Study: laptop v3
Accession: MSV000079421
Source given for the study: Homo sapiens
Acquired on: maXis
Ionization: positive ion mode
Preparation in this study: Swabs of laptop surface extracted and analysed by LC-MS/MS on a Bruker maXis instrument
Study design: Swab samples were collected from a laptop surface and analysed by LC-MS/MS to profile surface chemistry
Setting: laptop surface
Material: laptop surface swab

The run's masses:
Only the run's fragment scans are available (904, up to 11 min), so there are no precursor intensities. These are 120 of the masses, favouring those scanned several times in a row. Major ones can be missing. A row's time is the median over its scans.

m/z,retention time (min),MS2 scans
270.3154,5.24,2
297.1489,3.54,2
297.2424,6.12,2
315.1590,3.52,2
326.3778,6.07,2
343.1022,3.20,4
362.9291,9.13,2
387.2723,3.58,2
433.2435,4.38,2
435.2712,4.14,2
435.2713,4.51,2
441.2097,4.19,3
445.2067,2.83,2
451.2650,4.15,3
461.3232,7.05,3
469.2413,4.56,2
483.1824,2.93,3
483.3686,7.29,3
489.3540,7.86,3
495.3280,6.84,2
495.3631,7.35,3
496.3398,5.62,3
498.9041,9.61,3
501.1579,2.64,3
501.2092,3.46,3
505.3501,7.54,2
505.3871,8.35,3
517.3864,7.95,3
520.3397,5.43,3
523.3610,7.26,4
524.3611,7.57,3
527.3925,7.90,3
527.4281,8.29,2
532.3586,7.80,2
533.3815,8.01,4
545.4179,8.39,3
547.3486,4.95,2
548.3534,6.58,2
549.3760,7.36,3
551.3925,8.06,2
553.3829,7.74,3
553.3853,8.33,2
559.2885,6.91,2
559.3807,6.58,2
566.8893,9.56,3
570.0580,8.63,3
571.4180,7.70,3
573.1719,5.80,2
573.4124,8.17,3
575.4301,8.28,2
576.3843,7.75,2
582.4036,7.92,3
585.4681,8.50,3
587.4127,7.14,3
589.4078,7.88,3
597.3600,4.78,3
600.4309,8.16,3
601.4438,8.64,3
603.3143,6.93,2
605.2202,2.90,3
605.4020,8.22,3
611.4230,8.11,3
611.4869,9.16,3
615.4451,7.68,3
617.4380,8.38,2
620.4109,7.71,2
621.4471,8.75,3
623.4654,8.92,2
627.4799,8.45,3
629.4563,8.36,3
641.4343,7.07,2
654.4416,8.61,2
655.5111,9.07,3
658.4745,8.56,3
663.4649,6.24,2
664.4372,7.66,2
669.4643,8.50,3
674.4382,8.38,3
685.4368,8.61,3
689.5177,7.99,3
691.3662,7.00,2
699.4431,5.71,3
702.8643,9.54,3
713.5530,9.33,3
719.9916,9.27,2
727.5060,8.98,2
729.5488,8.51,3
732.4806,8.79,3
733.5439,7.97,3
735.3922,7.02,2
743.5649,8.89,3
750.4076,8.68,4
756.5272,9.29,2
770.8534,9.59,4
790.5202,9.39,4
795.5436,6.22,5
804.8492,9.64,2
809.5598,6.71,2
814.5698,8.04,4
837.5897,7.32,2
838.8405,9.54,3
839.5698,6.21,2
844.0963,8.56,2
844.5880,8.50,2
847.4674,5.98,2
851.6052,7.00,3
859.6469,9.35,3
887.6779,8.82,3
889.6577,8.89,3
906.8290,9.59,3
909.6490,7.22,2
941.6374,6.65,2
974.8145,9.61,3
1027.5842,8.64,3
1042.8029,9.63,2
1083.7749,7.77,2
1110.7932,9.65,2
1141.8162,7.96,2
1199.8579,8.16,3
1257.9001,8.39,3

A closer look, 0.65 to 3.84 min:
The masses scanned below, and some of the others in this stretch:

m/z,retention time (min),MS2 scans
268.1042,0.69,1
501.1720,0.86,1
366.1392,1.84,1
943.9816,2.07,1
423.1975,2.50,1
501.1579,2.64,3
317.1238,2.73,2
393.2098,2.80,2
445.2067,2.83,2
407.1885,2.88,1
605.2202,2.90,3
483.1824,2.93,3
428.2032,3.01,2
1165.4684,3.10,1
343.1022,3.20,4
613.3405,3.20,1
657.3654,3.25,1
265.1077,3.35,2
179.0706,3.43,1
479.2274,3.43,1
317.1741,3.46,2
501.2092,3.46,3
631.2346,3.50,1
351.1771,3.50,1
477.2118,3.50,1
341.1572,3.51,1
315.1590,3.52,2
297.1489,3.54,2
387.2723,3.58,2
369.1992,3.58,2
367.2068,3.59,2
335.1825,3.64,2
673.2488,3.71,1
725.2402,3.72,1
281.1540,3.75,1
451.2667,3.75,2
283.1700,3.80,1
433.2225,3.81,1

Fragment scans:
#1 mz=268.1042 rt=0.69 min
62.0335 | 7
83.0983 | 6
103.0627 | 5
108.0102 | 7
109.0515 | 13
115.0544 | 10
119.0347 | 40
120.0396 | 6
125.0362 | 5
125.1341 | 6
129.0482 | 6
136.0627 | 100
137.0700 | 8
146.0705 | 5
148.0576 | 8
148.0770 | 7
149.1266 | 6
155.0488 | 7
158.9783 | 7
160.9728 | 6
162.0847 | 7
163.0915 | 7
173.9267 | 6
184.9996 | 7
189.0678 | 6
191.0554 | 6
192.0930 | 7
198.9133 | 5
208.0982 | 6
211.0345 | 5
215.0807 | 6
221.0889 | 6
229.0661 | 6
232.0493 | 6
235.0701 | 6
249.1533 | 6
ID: Likely formula C10H13N5O4 ([M+H]+, ion C10H14N5O4+). Likely class: Purine nucleosides.
Peak formulas, by exact mass: 109.0515 C4H5N4+ (C6H9NO4 lost); 137.0700 C7H9N2O+ (C3H5N3O3 lost); 146.0705 C8H8N3+ (C2H6N2O4 lost); 191.0554 C8H7N4O2+ (C2H7NO2 lost)

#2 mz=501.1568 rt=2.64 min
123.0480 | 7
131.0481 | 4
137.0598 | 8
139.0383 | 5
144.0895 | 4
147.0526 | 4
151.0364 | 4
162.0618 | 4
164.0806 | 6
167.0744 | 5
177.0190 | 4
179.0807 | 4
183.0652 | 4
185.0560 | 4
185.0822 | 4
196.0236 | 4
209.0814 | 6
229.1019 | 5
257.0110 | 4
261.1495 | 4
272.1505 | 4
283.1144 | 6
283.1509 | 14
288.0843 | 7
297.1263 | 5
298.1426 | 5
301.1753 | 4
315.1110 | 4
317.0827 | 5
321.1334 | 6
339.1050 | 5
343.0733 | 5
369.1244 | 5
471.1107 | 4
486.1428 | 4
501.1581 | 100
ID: Likely formula C20H30O13 ([M+Na]+, ion C20H30NaO13+). A better scan would help confirm this.
Peak formulas, by exact mass: 131.0481 C9H7O+; 137.0598 C8H9O2+; 139.0383 C7H7O3+; 151.0364 C6H8NaO3+; 177.0190 C9H5O4+; 183.0652 C9H11O4+; 185.0560 C10H10NaO2+; 209.0814 C11H13O4+; 229.1019 C18H13+; 261.1495 C16H21O3+; 283.1144 C12H20NaO6+; 283.1509 C13H24NaO5+; 288.0843 C12H16O8+•; 298.1426 C15H22O6+•; 301.1753 C17H26NaO3+ (C3H4O10 lost); 317.0827 C11H18NaO9+ (C9H12O4 lost); 321.1334 C17H21O6+; 339.1050 C14H20NaO8+ (C6H10O5 lost); 471.1107 C18H24NaO13+ (C2H6 lost); 501.1581 C20H30NaO13+ precursor

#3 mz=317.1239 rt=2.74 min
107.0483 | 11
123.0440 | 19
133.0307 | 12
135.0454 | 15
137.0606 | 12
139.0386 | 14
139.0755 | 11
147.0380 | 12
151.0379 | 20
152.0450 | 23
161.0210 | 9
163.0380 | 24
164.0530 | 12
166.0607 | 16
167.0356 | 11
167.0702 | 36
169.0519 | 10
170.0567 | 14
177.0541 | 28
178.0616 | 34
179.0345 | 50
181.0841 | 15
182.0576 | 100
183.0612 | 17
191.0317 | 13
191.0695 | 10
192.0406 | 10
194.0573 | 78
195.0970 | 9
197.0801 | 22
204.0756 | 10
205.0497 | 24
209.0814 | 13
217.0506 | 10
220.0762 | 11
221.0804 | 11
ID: Likely formula C14H20O8 ([M+H]+, ion C14H21O8+).
Peak formulas, by exact mass: 107.0483 C7H7O+; 123.0440 C7H7O2+ (C7H14O6 lost); 137.0606 C8H9O2+ (C6H12O6 lost); 139.0386 C7H7O3+ (C7H14O5 lost); 139.0755 C8H11O2+ (C6H10O6 lost); 151.0379 C8H7O3+ (C6H14O5 lost); 163.0380 C9H7O3+; 167.0702 C9H11O3+ (C5H10O5 lost); 170.0567 C8H10O4+•; 178.0616 C10H10O3+•; 182.0576 C9H10O4+•; 191.0695 C11H11O3+; 194.0573 C10H10O4+•; 197.0801 C10H13O4+ (C4H8O4 lost); 205.0497 C11H9O4+; 209.0814 C11H13O4+ (C3H8O4 lost); 217.0506 C12H9O4+; 221.0804 C12H13O4+

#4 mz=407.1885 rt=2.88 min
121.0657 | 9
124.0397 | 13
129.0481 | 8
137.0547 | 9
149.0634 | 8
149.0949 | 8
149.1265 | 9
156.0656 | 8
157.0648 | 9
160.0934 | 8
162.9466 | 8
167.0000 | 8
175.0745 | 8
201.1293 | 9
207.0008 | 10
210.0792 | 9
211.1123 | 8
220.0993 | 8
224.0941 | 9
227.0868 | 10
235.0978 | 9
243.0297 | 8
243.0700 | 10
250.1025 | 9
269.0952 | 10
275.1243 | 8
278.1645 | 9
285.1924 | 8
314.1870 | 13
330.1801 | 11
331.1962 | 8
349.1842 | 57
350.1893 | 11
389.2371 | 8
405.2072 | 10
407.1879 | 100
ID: Small ions: 124.0397 C6H6NO2+, 121.0657 C8H9O+. No formula scored well. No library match.

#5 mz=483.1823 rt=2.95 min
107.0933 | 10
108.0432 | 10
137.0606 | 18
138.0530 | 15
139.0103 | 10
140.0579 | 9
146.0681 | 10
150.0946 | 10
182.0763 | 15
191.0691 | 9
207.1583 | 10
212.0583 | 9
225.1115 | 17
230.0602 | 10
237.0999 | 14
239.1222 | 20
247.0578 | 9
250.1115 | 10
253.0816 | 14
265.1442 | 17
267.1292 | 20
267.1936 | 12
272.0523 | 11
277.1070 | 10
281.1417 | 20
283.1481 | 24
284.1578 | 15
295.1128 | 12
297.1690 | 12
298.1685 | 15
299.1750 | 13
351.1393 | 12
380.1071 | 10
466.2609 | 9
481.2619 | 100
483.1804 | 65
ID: Losses from the precursor: C5H8O4 to 351.1393. Small ions: 137.0606 C8H9O2+. No formula scored well. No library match.

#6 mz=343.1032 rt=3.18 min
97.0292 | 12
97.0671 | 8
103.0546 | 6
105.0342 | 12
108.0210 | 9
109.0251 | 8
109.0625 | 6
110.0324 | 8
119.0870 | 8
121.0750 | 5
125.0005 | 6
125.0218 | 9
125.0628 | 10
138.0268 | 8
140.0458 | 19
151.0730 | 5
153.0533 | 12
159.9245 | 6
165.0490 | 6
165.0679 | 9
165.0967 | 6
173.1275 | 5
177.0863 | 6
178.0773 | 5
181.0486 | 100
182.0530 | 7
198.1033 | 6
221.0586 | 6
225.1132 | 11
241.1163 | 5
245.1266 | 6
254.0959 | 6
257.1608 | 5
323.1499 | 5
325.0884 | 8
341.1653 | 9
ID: Ion formula C15H19O9+; adduct and structure open.
Peak formulas, by exact mass: 97.0292 C5H5O2+; 103.0546 C8H7+; 105.0342 C7H5O+; 140.0458 C7H8O3+•; 181.0486 C9H9O4+ (C6H10O5 lost); 225.1132 C12H17O4+ (C3H2O5 lost)

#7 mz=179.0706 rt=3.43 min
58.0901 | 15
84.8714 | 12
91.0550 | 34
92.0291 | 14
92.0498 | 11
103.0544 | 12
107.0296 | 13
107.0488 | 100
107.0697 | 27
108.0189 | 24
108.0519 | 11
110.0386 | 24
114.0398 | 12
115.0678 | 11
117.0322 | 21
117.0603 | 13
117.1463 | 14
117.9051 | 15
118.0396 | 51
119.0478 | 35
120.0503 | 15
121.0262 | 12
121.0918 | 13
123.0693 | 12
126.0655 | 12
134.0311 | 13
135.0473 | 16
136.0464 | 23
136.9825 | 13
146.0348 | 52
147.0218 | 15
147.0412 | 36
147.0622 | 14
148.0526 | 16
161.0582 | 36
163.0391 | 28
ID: Ion formula C10H11O3+; adduct and structure open. A better scan would help confirm this. Some main peaks are unassigned, so the spectrum may be mixed.

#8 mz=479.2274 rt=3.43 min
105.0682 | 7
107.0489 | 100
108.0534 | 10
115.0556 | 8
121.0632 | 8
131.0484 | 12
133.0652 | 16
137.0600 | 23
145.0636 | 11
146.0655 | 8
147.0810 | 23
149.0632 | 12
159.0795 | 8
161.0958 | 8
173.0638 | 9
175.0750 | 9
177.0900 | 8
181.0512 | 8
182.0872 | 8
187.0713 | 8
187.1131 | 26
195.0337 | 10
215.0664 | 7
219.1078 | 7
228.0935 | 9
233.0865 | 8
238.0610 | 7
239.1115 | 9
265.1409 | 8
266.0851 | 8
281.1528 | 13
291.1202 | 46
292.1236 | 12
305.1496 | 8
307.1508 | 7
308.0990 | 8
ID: Likely formula C25H34O9 ([M+H]+, ion C25H35O9+).
Chance of each structure for C25H34O9 [M+H]+: OCC1OC(OC(CCc2ccc(O)cc2)CC(O)CCc2ccc(O)cc2)C(O)C(O)C1O: 20%; OCC1OC(OC(CCc2ccc(O)cc2)C(O)CCCc2ccc(O)cc2)C(O)C(O)C1O: 4%; other: 76%
Peak formulas, by exact mass: 107.0489 C7H7O+; 131.0484 C9H7O+; 133.0652 C9H9O+; 137.0600 C8H9O2+; 147.0810 C10H11O+; 159.0795 C11H11O+; 161.0958 C11H13O+; 175.0750 C11H11O2+; 177.0900 C11H13O2+; 239.1115 C9H19O7+; 281.1528 C19H21O2+ (C6H14O7 lost)

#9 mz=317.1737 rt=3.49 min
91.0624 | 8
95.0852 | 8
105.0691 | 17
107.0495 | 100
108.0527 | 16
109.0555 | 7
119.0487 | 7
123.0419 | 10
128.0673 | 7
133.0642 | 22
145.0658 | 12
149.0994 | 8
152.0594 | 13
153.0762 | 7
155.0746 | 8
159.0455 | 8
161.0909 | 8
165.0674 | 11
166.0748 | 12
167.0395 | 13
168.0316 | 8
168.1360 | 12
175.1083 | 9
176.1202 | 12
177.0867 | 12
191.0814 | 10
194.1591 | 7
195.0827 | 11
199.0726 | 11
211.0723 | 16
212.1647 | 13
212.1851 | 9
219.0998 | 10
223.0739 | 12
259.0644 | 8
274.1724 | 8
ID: Likely formula C19H24O4 ([M+H]+, ion C19H25O4+).

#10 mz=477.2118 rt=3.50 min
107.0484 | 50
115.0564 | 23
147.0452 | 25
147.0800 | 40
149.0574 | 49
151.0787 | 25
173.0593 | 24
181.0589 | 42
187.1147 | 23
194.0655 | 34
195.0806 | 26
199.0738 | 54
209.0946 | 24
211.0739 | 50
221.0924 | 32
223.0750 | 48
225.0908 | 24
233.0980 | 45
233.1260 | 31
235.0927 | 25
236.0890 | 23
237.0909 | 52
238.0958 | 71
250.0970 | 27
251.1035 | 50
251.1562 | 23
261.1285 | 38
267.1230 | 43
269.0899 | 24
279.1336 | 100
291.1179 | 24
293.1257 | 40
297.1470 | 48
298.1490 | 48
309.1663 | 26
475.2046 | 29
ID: Ion formula C25H33O9+; adduct and structure open. A better scan would help confirm this. Some main peaks are unassigned, so the spectrum may be mixed.

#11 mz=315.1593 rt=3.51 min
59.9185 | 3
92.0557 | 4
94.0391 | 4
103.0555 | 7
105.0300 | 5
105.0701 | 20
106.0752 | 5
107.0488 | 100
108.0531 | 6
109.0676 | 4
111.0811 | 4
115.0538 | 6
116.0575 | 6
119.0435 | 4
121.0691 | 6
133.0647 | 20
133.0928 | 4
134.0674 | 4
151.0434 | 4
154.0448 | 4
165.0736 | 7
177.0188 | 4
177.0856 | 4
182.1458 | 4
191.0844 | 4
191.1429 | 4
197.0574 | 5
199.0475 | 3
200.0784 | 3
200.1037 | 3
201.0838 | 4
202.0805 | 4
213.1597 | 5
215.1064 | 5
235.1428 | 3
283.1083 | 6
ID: Likely formula C19H22O4 ([M+H]+, ion C19H23O4+).
Chance of each structure for C19H22O4 [M+H]+: Platyphyllonol, O=C(CCc1ccc(O)cc1)CC(O)CCc1ccc(O)cc1: 14%; other: 86%
Peak formulas, by exact mass: 105.0701 C8H9+; 107.0488 C7H7O+; 111.0811 C7H11O+; 115.0538 C9H7+; 133.0647 C9H9O+ (C10H14O3 lost); 215.1064 C14H15O2+ (C5H8O2 lost)

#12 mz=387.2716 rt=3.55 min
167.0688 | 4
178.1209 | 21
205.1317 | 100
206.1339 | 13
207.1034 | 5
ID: Ion formula probably C20H36N4NaO2+.
Peak formulas, by exact mass: 178.1209 C9H17NNaO+; 205.1317 C10H18N2NaO+ (C10H18N2O lost)

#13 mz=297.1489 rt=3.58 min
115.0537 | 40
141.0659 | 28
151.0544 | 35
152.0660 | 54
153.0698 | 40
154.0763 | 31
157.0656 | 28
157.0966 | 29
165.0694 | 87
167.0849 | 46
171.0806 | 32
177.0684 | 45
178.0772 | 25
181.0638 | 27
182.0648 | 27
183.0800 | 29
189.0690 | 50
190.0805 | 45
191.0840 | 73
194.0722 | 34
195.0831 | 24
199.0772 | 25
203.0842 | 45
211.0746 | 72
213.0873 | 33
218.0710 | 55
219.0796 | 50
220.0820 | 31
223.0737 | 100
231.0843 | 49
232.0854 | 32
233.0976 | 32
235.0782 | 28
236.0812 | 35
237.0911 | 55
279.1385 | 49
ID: Likely formula C19H20O3 ([M+H]+, ion C19H21O3+).

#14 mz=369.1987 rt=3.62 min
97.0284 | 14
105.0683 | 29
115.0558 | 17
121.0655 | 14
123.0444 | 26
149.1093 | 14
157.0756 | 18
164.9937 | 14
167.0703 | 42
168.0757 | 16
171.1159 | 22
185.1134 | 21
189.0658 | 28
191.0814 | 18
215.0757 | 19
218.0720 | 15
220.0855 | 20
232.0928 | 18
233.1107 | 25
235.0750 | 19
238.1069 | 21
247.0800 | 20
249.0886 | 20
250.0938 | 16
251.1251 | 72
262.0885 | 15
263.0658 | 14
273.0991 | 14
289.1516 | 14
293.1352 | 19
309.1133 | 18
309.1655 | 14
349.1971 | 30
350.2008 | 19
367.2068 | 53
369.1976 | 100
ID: Small ions: 157.0756 C10H9N2+, 123.0444 C7H7O2+, 121.0655 C8H9O+. No formula scored well. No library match.

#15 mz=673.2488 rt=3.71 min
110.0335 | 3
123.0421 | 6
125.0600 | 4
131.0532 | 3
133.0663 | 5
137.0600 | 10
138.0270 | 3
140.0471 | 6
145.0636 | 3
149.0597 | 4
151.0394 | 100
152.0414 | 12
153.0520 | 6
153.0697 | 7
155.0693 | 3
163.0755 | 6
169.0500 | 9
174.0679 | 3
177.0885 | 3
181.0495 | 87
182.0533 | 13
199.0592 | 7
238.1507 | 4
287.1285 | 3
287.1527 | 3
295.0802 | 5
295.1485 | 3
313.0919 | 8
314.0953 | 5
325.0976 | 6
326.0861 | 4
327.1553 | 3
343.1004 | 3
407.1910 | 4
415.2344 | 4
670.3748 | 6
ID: Likely formula C34H40O14 ([M+H]+, ion C34H41O14+).
Peak formulas, by exact mass: 125.0600 C7H9O2+; 137.0600 C8H9O2+; 149.0597 C9H9O2+; 151.0394 C8H7O3+; 153.0697 C12H9+; 163.0755 C10H11O2+; 169.0500 C8H9O4+; 181.0495 C9H9O4+; 199.0592 C9H11O5+; 295.0802 C14H15O7+; 313.0919 C14H17O8+

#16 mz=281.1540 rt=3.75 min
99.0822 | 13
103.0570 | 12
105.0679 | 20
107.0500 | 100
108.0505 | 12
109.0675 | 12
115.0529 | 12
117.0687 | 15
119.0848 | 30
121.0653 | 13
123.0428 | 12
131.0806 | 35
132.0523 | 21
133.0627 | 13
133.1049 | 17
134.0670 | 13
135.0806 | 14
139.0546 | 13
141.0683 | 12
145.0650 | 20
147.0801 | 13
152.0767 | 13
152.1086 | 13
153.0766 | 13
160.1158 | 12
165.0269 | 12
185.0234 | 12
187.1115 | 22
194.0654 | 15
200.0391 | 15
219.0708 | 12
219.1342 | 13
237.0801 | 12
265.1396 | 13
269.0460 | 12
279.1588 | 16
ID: Ion formula C19H21O2+; adduct and structure open. Some main peaks are unassigned, so the spectrum may be mixed.

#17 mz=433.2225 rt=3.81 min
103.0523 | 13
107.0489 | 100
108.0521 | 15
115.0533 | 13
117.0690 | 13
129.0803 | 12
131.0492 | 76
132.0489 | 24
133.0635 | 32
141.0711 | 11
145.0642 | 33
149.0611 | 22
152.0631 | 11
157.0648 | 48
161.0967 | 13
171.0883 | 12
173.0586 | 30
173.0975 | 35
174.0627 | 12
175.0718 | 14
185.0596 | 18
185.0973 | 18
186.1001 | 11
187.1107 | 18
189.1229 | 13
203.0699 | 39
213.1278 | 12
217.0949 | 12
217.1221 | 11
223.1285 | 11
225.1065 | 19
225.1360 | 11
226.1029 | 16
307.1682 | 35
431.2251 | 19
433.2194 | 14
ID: Likely formula C24H32O7 ([M+H]+, ion C24H33O7+).
Chance of each structure for C24H32O7 [M+H]+: Oc1ccc(CCCCC(CCc2ccc(O)cc2)OC2OCC(O)C(O)C2O)cc1: 19%; other: 81%
Peak formulas, by exact mass: 107.0489 C7H7O+; 115.0533 C9H7+; 117.0690 C9H9+; 131.0492 C9H7O+; 145.0642 C10H9O+; 157.0648 C11H9O+; 161.0967 C11H13O+; 173.0586 C11H9O2+; 185.0596 C12H9O2+; 187.1107 C13H15O+; 203.0699 C12H11O3+; 213.1278 C15H17O+; 217.1221 C14H17O2+; 307.1682 C21H23O2+; 433.2194 C24H33O7+ precursor

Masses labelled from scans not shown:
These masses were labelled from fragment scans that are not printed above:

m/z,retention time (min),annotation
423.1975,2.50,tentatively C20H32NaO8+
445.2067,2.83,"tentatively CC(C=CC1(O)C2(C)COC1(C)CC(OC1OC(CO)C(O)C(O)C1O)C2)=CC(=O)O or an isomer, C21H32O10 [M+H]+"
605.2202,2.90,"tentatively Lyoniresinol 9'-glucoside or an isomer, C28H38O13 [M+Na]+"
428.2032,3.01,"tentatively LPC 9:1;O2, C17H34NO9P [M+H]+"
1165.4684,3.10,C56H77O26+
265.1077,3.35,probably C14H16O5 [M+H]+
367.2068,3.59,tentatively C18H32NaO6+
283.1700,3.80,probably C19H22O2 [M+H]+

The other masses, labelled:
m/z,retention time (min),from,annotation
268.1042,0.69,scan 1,probably C10H13N5O4 [M+H]+
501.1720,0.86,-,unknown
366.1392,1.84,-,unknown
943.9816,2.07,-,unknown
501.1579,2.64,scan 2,probably C20H30O13 [M+Na]+
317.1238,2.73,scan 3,probably C14H20O8 [M+H]+
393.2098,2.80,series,"probably a PEG-type polymer or detergent, in a series 44.026 Da apart in neutral mass"
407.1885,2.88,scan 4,unknown
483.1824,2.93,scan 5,unknown
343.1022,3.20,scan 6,C15H19O9+
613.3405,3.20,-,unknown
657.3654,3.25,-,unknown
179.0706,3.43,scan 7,probably C10H11O3+ (the spectrum may be mixed)
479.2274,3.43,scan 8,probably C25H34O9 [M+H]+
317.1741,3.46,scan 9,probably C19H24O4 [M+H]+
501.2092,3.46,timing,probably [M+Na]+ of the molecule that gives 479.2274 (C25H34O9)
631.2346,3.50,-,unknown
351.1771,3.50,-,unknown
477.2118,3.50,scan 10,probably C25H33O9+ (the spectrum may be mixed)
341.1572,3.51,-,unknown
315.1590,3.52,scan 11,probably C19H22O4 [M+H]+
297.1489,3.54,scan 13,probably C19H20O3 [M+H]+
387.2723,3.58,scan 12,tentatively C20H36N4NaO2+
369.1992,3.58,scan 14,unknown
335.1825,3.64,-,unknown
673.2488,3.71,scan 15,probably C34H40O14 [M+H]+
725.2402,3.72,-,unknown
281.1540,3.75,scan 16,probably C19H21O2+ (the spectrum may be mixed)
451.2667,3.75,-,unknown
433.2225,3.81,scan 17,probably C24H32O7 [M+H]+

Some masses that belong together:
- At 3.43 min, 2 masses probably come from one molecule, C25H34O9: 479.2274 [M+H]+ and 501.2092 [M+Na]+.